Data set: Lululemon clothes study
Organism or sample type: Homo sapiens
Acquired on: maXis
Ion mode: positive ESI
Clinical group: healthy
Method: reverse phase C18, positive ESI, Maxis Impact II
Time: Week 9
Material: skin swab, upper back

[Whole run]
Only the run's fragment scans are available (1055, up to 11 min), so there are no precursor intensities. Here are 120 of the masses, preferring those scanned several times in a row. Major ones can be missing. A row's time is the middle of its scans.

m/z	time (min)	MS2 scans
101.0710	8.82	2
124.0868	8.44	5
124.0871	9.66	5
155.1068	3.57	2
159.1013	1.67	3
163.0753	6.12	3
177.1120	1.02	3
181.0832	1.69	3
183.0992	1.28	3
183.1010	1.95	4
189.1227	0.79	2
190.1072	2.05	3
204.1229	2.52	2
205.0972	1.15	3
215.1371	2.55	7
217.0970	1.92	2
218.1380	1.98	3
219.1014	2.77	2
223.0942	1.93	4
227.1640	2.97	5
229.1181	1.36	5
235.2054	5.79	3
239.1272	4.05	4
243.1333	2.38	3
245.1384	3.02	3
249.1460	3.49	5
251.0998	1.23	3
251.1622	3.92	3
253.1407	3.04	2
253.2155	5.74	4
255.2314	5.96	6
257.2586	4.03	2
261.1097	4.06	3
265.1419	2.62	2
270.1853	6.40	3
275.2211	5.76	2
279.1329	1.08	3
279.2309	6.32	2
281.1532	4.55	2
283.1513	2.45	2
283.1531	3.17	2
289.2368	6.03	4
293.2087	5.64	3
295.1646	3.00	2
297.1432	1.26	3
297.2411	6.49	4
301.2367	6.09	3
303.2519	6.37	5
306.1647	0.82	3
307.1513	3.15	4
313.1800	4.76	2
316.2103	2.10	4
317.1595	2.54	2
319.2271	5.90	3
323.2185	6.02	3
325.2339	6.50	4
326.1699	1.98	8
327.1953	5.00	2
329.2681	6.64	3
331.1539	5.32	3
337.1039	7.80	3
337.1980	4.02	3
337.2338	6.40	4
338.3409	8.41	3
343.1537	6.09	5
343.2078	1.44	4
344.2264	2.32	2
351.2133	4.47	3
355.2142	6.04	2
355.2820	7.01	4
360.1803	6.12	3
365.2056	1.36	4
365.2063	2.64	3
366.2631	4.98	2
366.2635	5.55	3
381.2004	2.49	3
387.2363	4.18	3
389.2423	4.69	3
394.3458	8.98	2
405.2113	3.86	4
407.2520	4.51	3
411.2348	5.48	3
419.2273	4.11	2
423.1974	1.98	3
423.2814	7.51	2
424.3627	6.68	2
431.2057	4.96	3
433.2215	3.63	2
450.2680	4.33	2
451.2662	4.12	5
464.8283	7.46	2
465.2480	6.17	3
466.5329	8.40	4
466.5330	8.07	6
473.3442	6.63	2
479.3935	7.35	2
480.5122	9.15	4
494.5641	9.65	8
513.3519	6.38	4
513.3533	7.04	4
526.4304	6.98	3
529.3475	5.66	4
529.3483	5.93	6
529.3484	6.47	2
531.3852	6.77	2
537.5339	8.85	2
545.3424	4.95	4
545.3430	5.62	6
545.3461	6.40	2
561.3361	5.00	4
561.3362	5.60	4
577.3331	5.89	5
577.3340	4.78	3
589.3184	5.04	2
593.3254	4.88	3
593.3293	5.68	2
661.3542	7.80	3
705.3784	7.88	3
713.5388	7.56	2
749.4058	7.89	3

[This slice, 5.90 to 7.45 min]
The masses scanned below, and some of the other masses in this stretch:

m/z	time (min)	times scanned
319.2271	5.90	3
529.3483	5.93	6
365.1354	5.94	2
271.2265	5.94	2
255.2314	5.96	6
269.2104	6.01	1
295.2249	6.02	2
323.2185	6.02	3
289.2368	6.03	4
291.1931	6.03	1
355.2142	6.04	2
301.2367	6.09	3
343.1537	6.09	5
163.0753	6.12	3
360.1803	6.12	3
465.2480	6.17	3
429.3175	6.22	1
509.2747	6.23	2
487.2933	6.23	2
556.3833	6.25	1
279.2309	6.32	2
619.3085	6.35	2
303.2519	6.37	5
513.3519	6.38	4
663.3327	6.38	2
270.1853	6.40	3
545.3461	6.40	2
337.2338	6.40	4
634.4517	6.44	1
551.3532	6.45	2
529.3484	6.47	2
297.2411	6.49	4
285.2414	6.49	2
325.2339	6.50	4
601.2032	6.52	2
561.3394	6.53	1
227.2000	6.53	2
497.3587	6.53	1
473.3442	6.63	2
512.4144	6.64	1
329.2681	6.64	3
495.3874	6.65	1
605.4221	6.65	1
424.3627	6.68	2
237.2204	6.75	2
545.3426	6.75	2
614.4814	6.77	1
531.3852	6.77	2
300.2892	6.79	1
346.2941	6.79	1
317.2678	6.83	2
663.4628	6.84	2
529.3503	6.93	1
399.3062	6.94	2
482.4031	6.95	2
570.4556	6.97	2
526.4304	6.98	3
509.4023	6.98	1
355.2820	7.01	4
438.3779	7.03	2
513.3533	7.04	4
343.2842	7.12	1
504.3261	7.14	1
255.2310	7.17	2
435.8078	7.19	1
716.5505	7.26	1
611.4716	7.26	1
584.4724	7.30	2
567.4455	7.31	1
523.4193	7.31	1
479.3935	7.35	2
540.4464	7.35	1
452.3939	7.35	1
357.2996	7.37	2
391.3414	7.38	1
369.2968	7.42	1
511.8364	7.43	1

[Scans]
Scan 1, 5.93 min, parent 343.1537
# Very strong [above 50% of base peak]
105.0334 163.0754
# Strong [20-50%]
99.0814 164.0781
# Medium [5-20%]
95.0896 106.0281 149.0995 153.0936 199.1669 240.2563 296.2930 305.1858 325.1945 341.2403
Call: [M+H]+ of C20H22O5; probably Di(propylene glycol) dibenzoate, CC(COCC(C)OC(=O)c1ccccc1)OC(=O)c1ccccc1 or a near isomer. Much of the strong signal is not assigned to this ion.

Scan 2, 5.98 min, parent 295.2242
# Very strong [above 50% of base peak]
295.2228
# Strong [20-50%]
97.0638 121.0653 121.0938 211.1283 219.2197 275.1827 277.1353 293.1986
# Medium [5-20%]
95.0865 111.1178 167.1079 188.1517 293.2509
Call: By mass alone: 111.1178 C8H15+, 95.0865 C7H11+.

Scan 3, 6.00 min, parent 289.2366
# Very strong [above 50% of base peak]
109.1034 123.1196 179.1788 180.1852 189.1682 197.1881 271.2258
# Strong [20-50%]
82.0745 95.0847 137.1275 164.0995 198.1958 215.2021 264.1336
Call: Best ion formula, uncertain: C16H33O4+. Much of the strong signal is not assigned to this ion.

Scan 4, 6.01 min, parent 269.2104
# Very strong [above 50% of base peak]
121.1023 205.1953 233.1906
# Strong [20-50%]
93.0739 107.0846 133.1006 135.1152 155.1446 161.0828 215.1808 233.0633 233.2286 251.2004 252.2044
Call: The ion is C16H29O3+. Estimated probability 0.92.
Peak assignments:
m/z 107.0846 C8H11+
m/z 121.1023 C9H13+
m/z 133.1006 C10H13+
m/z 135.1152 C10H15+
m/z 155.1446 C10H19O+
m/z 205.1953 C15H25+
m/z 215.1808 C16H23+
m/z 233.1906 C16H25O+
m/z 251.2004 C16H27O2+

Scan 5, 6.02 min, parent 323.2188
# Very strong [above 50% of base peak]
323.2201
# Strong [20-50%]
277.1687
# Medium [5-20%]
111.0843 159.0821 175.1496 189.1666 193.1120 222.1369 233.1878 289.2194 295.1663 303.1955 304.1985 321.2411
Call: The ion is C17H32NaO4+. Another ion of the same compound would help confirm this.

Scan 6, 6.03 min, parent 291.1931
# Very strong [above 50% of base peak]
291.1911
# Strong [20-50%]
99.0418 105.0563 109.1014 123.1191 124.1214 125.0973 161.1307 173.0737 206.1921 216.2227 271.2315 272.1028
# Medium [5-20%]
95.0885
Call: The ion is C16H28NaO3+. Another ion of the same compound would help confirm this.

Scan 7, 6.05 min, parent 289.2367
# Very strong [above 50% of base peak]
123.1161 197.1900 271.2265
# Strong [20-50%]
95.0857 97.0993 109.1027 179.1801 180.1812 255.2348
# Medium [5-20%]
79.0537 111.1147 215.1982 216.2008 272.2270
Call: The ion is C16H33O4+. Estimated probability 1.00. Likely class: Glycerolipids.
Peak assignments:
m/z 79.0537 C6H7+
m/z 95.0857 C7H11+
m/z 109.1027 C8H13+
m/z 123.1161 C9H15+
m/z 179.1801 C13H23+
m/z 197.1900 C13H25O+
m/z 215.1982 C13H27O2+
m/z 271.2265 C16H31O3+

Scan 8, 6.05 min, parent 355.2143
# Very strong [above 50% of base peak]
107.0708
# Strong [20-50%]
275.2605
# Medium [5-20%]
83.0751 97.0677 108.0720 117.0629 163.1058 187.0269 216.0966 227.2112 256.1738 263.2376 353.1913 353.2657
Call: Tentatively 2-(2-dodecoxyethoxy)ethyl hydrogen sulfate, CCCCCCCCCCCCOCCOCCOS(=O)(=O)O or a related isomer (C16H34O6S, [M+H]+).

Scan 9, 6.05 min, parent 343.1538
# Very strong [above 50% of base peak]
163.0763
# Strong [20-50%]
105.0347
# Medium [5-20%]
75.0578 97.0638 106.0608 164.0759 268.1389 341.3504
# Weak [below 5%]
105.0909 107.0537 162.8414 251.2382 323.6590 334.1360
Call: Tentatively Di(propylene glycol) dibenzoate, CC(COCC(C)OC(=O)c1ccccc1)OC(=O)c1ccccc1 or a related isomer (C20H22O5, [M+H]+). A better scan would help confirm this. Estimated probability 0.69.
Possible structures for C20H22O5 [M+H]+ (probability):
Di(propylene glycol) dibenzoate, CC(COCC(C)OC(=O)c1ccccc1)OC(=O)c1ccccc1 0.29
2-(2-benzoyloxypropoxy)propyl benzoate, CC(COC(=O)c1ccccc1)OCC(C)OC(=O)c1ccccc1 0.17
3-(3-benzoyloxypropoxy)propyl benzoate, O=C(OCCCOCCCOC(=O)c1ccccc1)c1ccccc1 0.07
3-(2-benzoyloxypropoxy)propyl benzoate, CC(COCCCOC(=O)c1ccccc1)OC(=O)c1ccccc1 0.05
not listed 0.42
Peak assignments:
m/z 97.0638 C6H9O+
m/z 105.0347 C7H5O+
m/z 105.0909 C5H13O2+
m/z 163.0763 C10H11O2+

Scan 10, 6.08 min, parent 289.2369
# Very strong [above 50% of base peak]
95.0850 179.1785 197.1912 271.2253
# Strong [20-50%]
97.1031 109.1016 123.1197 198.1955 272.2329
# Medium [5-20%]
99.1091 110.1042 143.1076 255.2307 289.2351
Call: A weak lead: MG 13:0, C16H32O4, [M+H]+. Estimated probability 0.57.
Peak assignments:
m/z 95.0850 C7H11+
m/z 97.1031 C7H13+
m/z 109.1016 C8H13+
m/z 143.1076 C8H15O2+
m/z 179.1785 C13H23+
m/z 197.1912 C13H25O+
m/z 271.2253 C16H31O3+
m/z 289.2351 C16H33O4+ precursor

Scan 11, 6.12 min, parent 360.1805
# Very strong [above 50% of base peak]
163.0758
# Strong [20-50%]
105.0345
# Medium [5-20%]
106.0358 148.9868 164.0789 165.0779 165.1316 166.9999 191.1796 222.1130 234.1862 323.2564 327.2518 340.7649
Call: Elutes with scan 1, and together they fit one molecule, C20H22O5, as [M+H]+ there and [M+NH4]+ here. The ion is then C20H26NO5+.
Peak assignments:
m/z 105.0345 C7H5O+
m/z 163.0758 C10H11O2+
m/z 191.1796 C14H23+
m/z 222.1130 C12H16NO3+

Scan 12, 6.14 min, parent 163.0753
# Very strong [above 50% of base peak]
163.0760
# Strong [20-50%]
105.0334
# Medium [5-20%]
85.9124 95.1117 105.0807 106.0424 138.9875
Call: The ion is C10H11O2+. May be an in-source fragment. Estimated probability 0.95.
Peak assignments:
m/z 105.0334 C7H5O+
m/z 163.0760 C10H11O2+ precursor

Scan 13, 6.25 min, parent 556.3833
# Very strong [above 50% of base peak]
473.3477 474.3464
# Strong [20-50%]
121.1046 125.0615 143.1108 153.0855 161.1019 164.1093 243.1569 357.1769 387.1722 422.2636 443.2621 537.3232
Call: By mass alone: 125.0615 C7H9O2+.

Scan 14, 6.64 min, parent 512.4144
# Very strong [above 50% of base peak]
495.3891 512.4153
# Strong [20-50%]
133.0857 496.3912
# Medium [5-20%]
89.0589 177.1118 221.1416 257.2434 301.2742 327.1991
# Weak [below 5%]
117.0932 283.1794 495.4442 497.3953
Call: Tentatively Dodecylheptaglycol, CCCCCCCCCCCCOCCOCCOCCOCCOCCOCCOCCO or a related isomer (C26H54O8, [M+NH4]+). Estimated probability 0.67.
Peak assignments:
m/z 89.0589 C4H9O2+
m/z 133.0857 C6H13O3+
m/z 177.1118 C8H17O4+
m/z 327.1991 C14H31O8+
m/z 495.3891 C26H55O8+
m/z 512.4153 C26H58NO8+ precursor

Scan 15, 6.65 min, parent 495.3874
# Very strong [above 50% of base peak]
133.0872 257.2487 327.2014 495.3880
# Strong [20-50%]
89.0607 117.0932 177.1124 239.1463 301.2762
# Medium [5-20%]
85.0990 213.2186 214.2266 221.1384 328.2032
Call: Comes out with scan 14, and together they fit one molecule, C26H54O8, as [M+NH4]+ there and [M+H]+ here. So this ion is probably C26H55O8+.
Possible structures for C26H54O8 [M+H]+ (probability):
Dodecylheptaglycol, CCCCCCCCCCCCOCCOCCOCCOCCOCCOCCOCCO 0.48
not listed 0.52
Peak assignments:
m/z 89.0607 C4H9O2+
m/z 133.0872 C6H13O3+
m/z 177.1124 C8H17O4+
m/z 221.1384 C10H21O5+
m/z 239.1463 C10H23O6+
m/z 257.2487 C16H33O2+
m/z 301.2762 C18H37O3+
m/z 327.2014 C14H31O8+
m/z 495.3880 C26H55O8+ precursor

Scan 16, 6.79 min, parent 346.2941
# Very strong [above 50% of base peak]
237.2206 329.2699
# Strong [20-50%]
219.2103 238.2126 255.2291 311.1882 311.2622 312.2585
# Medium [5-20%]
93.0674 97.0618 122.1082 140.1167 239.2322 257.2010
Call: The ion is C19H40NO4+. Another ion of the same compound would help confirm this.

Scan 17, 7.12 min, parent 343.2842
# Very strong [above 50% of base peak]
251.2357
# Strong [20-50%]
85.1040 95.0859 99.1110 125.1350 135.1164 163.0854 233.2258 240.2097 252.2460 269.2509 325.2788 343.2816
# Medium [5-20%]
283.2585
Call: A weak lead: MG 17:1, C20H38O4, [M+H]+. Estimated probability 0.57.
Peak assignments:
m/z 95.0859 C7H11+
m/z 135.1164 C10H15+
m/z 233.2258 C17H29+
m/z 251.2357 C17H31O+
m/z 269.2509 C17H33O2+
m/z 343.2816 C20H39O4+ precursor

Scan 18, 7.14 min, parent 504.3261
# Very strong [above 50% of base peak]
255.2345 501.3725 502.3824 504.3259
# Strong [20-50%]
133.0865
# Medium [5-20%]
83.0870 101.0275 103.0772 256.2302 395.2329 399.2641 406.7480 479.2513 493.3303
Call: By mass alone: 103.0772 C5H11O2+, 83.0870 C6H11+.

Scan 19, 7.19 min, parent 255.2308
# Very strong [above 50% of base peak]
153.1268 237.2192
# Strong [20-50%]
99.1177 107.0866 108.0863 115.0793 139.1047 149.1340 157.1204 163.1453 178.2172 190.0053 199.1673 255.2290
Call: The ion is C16H31O2+. Much of the strong signal is not assigned to this ion.

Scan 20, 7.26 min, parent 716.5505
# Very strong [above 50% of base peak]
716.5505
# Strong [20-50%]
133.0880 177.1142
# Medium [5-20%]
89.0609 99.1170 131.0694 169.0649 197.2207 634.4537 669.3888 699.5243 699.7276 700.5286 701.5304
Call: Best ion formula, uncertain: C36H78NO12+.

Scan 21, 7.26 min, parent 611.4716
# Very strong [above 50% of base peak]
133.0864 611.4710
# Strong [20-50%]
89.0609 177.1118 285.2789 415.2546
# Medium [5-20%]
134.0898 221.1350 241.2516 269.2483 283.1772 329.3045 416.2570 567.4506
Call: Tentatively CCCCCCCCCCCCCCOCCOCCOCCOCCOCCOCCOCCOCCOCCO or a related isomer (C32H66O10, [M+H]+). Estimated probability 0.69.
Peak assignments:
m/z 89.0609 C4H9O2+
m/z 133.0864 C6H13O3+
m/z 177.1118 C8H17O4+
m/z 221.1350 C17H17+
m/z 241.2516 C16H33O+
m/z 269.2483 C17H33O2+
m/z 283.1772 C12H27O7+
m/z 285.2789 C18H37O2+
m/z 329.3045 C20H41O3+
m/z 415.2546 C18H39O10+
m/z 567.4506 C30H63O9+
m/z 611.4710 C32H67O10+ precursor

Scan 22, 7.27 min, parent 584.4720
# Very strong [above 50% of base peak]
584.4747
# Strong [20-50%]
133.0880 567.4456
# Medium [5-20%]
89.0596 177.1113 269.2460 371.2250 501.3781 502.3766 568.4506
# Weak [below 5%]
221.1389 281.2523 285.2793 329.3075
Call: The ion is C30H66NO9+. Estimated probability 0.96.
Peak assignments:
m/z 89.0596 C4H9O2+
m/z 177.1113 C8H17O4+
m/z 221.1389 C10H21O5+
m/z 269.2460 C17H33O2+
m/z 285.2793 C18H37O2+
m/z 371.2250 C16H35O9+
m/z 567.4456 C30H63O9+
m/z 584.4747 C30H66NO9+ precursor

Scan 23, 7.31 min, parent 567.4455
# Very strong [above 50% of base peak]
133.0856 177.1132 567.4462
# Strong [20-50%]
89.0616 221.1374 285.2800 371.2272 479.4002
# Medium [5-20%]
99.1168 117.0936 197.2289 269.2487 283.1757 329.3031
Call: Likely formula C30H62O9 ([M+H]+, ion C30H63O9+). Estimated probability 0.91.
Possible structures for C30H62O9 [M+H]+ (probability):
CCCCCCCCCCCCCCOCCOCCOCCOCCOCCOCCOCCOCCO 0.49
not listed 0.51
Peak assignments:
m/z 89.0616 C4H9O2+
m/z 99.1168 C7H15+
m/z 133.0856 C6H13O3+
m/z 177.1132 C8H17O4+
m/z 221.1374 C10H21O5+
m/z 269.2487 C17H33O2+
m/z 283.1757 C12H27O7+
m/z 285.2800 C18H37O2+
m/z 329.3031 C20H41O3+
m/z 371.2272 C16H35O9+
m/z 479.4002 C26H55O7+
m/z 567.4462 C30H63O9+ precursor

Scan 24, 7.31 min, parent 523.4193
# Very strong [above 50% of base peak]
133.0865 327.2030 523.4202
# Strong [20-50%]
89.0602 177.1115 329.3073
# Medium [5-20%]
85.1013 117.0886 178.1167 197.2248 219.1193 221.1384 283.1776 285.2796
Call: Likely formula C28H58O8 ([M+H]+, ion C28H59O8+). Estimated probability 0.91.
Possible structures for C28H58O8 [M+H]+ (probability):
CCCCCCCCCCCCCCOCCOCCOCCOCCOCCOCCOCCO 0.45
not listed 0.55
Peak assignments:
m/z 85.1013 C6H13+
m/z 197.2248 C14H29+
m/z 283.1776 C12H27O7+
m/z 285.2796 C18H37O2+
m/z 327.2030 C14H31O8+
m/z 329.3073 C20H41O3+
m/z 523.4202 C28H59O8+ precursor

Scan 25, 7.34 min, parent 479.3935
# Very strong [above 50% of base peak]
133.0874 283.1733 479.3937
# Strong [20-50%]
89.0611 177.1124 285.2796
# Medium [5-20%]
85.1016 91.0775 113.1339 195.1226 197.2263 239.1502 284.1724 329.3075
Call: Likely formula C26H54O7 ([M+H]+, ion C26H55O7+). Estimated probability 0.95.
Possible structures for C26H54O7 [M+H]+ (probability):
3,6,9,12,15,18-Hexaoxadotriacontan-1-ol, CCCCCCCCCCCCCCOCCOCCOCCOCCOCCOCCO 0.47
not listed 0.53
Peak assignments:
m/z 85.1016 C6H13+
m/z 113.1339 C8H17+
m/z 195.1226 C8H19O5+
m/z 197.2263 C14H29+
m/z 239.1502 C10H23O6+
m/z 283.1733 C12H27O7+
m/z 285.2796 C18H37O2+
m/z 329.3075 C20H41O3+
m/z 479.3937 C26H55O7+ precursor

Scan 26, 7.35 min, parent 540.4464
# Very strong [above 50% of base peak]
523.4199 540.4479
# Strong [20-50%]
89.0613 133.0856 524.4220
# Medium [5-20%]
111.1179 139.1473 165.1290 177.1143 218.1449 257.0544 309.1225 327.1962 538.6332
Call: Comes out with scan 24, and together they fit one molecule, C28H58O8, as [M+H]+ there and [M+NH4]+ here. So this ion is probably C28H62NO8+.
Peak assignments:
m/z 111.1179 C8H15+
m/z 139.1473 C10H19+
m/z 165.1290 C11H17O+
m/z 523.4199 C28H59O8+
m/z 524.4220 C27H58NO8+
m/z 540.4479 C28H62NO8+ precursor

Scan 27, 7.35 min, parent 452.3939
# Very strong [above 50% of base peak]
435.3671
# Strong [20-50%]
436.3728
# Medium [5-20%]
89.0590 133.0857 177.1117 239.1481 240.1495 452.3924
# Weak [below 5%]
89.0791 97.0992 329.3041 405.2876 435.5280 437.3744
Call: Tentatively CCCCCCCCCCCCCCOCCOCCOCCOCCOCCO or a related isomer (C24H50O6, [M+NH4]+). Estimated probability 0.51. Likely class: Organooxygen compounds.
Peak assignments:
m/z 239.1481 C10H23O6+
m/z 435.3671 C24H51O6+
m/z 452.3924 C24H54NO6+ precursor

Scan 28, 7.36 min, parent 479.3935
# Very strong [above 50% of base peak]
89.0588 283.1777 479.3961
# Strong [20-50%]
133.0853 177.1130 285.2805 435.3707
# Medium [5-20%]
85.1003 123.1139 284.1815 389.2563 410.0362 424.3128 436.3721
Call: Best ion formula, uncertain: C26H55O7+.

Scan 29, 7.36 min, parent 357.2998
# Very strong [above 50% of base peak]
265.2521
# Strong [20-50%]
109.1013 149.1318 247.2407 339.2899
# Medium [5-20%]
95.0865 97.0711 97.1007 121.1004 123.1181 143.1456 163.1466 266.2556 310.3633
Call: The ion is C21H41O4+. Estimated probability 1.00.
Peak assignments:
m/z 95.0865 C7H11+
m/z 97.1007 C7H13+
m/z 109.1013 C8H13+
m/z 121.1004 C9H13+
m/z 123.1181 C9H15+
m/z 149.1318 C11H17+
m/z 163.1466 C12H19+
m/z 247.2407 C18H31+
m/z 265.2521 C18H33O+
m/z 339.2899 C21H39O3+

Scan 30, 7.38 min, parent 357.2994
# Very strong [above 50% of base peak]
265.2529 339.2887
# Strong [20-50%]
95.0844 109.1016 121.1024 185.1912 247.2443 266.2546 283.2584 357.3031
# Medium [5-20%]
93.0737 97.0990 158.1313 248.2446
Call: The ion is C21H41O4+. Estimated probability 0.99.
Peak assignments:
m/z 95.0844 C7H11+
m/z 109.1016 C8H13+
m/z 121.1024 C9H13+
m/z 185.1912 C12H25O+
m/z 247.2443 C18H31+
m/z 265.2529 C18H33O+
m/z 339.2887 C21H39O3+
m/z 357.3031 C21H41O4+ precursor

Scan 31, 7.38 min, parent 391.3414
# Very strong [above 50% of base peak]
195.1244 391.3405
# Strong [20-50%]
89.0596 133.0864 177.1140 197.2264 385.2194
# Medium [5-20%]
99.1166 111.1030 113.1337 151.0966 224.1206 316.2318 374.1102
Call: Best ion formula, uncertain: C22H47O5+. Estimated probability 0.57. Likely class: Organooxygen compounds.
Possible structures for C22H46O5 [M+H]+ (probability):
2-[2-[2-(2-tetradecoxyethoxy)ethoxy]ethoxy]ethanol, CCCCCCCCCCCCCCOCCOCCOCCOCCO 0.38
not listed 0.62
Peak assignments:
m/z 99.1166 C7H15+
m/z 113.1337 C8H17+
m/z 151.0966 C6H15O4+
m/z 195.1244 C8H19O5+
m/z 197.2264 C14H29+
m/z 391.3405 C22H47O5+ precursor

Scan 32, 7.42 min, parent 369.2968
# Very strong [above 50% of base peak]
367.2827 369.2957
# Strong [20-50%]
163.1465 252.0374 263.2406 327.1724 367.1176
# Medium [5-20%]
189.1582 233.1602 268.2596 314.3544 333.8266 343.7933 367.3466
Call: Best ion formula, uncertain: C20H42NaO4+. Another ion of the same compound would help confirm this.

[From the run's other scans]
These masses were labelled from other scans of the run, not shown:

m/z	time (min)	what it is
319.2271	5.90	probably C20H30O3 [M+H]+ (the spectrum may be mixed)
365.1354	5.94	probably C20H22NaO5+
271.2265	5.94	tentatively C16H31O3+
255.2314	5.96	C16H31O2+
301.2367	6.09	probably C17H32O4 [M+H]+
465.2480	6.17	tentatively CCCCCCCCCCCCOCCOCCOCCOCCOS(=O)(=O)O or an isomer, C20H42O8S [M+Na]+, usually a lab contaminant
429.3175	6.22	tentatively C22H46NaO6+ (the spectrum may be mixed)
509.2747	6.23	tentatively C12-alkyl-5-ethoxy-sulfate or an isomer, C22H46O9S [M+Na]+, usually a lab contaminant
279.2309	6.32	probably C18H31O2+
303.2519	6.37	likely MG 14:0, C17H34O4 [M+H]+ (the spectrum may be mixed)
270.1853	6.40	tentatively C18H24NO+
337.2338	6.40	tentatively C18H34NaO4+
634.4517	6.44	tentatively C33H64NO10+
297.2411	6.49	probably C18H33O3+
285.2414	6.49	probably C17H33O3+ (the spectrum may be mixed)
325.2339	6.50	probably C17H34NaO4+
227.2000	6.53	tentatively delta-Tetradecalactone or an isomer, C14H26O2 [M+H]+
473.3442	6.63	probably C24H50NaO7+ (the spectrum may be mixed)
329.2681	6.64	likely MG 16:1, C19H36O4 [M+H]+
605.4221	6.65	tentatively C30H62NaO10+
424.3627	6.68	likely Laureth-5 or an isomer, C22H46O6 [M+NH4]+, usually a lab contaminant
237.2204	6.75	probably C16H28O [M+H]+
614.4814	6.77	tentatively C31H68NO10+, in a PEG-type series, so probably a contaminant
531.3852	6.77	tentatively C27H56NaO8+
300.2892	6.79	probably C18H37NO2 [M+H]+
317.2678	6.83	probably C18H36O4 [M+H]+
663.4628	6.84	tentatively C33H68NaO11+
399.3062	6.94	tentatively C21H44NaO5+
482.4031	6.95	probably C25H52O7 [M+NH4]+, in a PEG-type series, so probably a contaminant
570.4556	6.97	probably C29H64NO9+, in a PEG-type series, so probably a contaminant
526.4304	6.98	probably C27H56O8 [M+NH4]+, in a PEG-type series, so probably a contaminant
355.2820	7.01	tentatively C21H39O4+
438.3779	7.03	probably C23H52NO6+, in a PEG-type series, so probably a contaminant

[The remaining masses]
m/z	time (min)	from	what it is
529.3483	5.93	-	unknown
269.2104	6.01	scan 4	C16H29O3+
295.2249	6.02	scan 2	unknown
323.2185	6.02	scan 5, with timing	probably [M+Na]+ of the molecule that gives 301.2367 (C17H32O4)
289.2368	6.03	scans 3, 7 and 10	tentatively MG 13:0, C16H32O4 [M+H]+, often an added standard
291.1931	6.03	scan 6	probably C16H28NaO3+
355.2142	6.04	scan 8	tentatively 2-(2-dodecoxyethoxy)ethyl hydrogen sulfate or an isomer, C16H34O6S [M+H]+, usually a lab contaminant
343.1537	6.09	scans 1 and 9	likely Di(propylene glycol) dibenzoate or an isomer, C20H22O5 [M+H]+ (the spectrum may be mixed), usually a lab contaminant
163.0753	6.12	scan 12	C10H11O2+
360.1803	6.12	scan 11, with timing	probably [M+NH4]+ of the molecule that gives 343.1537 (likely Di(propylene glycol) dibenzoate or an isomer), usually a lab contaminant
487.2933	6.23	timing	probably [M+H]+ of the molecule that gives 509.2747 (tentatively C12-alkyl-5-ethoxy-sulfate or an isomer), usually a lab contaminant
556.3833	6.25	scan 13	unknown
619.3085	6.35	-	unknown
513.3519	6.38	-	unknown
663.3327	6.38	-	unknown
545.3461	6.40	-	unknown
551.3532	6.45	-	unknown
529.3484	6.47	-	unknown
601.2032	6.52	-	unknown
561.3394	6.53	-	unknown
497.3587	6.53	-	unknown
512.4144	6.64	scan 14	tentatively Dodecylheptaglycol or an isomer, C26H54O8 [M+NH4]+, usually a lab contaminant
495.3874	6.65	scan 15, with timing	probably [M+H]+ of the molecule that gives 512.4144 (tentatively Dodecylheptaglycol or an isomer), usually a lab contaminant
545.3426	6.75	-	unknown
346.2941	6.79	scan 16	probably C19H40NO4+
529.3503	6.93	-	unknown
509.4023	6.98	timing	probably [M+H]+ of the molecule that gives 526.4304 (C27H56O8), in a PEG-type series, so probably a contaminant
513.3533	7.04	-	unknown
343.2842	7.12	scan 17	tentatively MG 17:1, C20H38O4 [M+H]+
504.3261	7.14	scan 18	unknown
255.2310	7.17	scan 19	probably C16H31O2+ (the spectrum may be mixed)
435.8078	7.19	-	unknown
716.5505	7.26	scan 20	tentatively C36H78NO12+
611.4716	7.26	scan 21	tentatively CCCCCCCCCCCCCCOCCOCCOCCOCCOCCOCCOCCOCCOCCO or an isomer, C32H66O10 [M+H]+, usually a lab contaminant
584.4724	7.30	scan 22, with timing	probably [M+NH4]+ of the molecule that gives 567.4455 (C30H62O9)
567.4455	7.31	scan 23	probably C30H62O9 [M+H]+
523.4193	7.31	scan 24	probably C28H58O8 [M+H]+
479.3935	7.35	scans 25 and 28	probably C26H54O7 [M+H]+
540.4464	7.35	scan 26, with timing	probably [M+NH4]+ of the molecule that gives 523.4193 (C28H58O8)
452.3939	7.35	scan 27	tentatively CCCCCCCCCCCCCCOCCOCCOCCOCCOCCO or an isomer, C24H50O6 [M+NH4]+, usually a lab contaminant
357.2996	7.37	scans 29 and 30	C21H41O4+
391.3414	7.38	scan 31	tentatively C22H47O5+
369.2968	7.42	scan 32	tentatively C20H42NaO4+
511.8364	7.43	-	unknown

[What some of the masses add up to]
- At 6.09 min, 2 masses probably come from one molecule, C17H32O4: 301.2367 [M+H]+ and 323.2185 [M+Na]+.
- At 6.09 min, 2 masses probably come from one molecule, likely Di(propylene glycol) dibenzoate or an isomer (C20H22O5), usually a lab contaminant: 343.1537 [M+H]+ and 360.1803 [M+NH4]+.
- At 6.23 min, 2 masses probably come from one molecule, tentatively C12-alkyl-5-ethoxy-sulfate or an isomer (C22H46O9S), usually a lab contaminant: 509.2747 [M+Na]+ and 487.2933 [M+H]+.
- At 6.64 min, 2 masses probably come from one molecule, tentatively Dodecylheptaglycol or an isomer (C26H54O8), usually a lab contaminant: 512.4144 [M+NH4]+ and 495.3874 [M+H]+.
- At 6.98 min, 2 masses probably come from one molecule, C27H56O8, in a PEG-type series, so probably a contaminant: 526.4304 [M+NH4]+ and 509.4023 [M+H]+.
- At 7.31 min, 2 masses probably come from one molecule, C30H62O9: 567.4455 [M+H]+ and 584.4724 [M+NH4]+.
- At 7.31 min, 2 masses probably come from one molecule, C28H58O8: 523.4193 [M+H]+ and 540.4464 [M+NH4]+.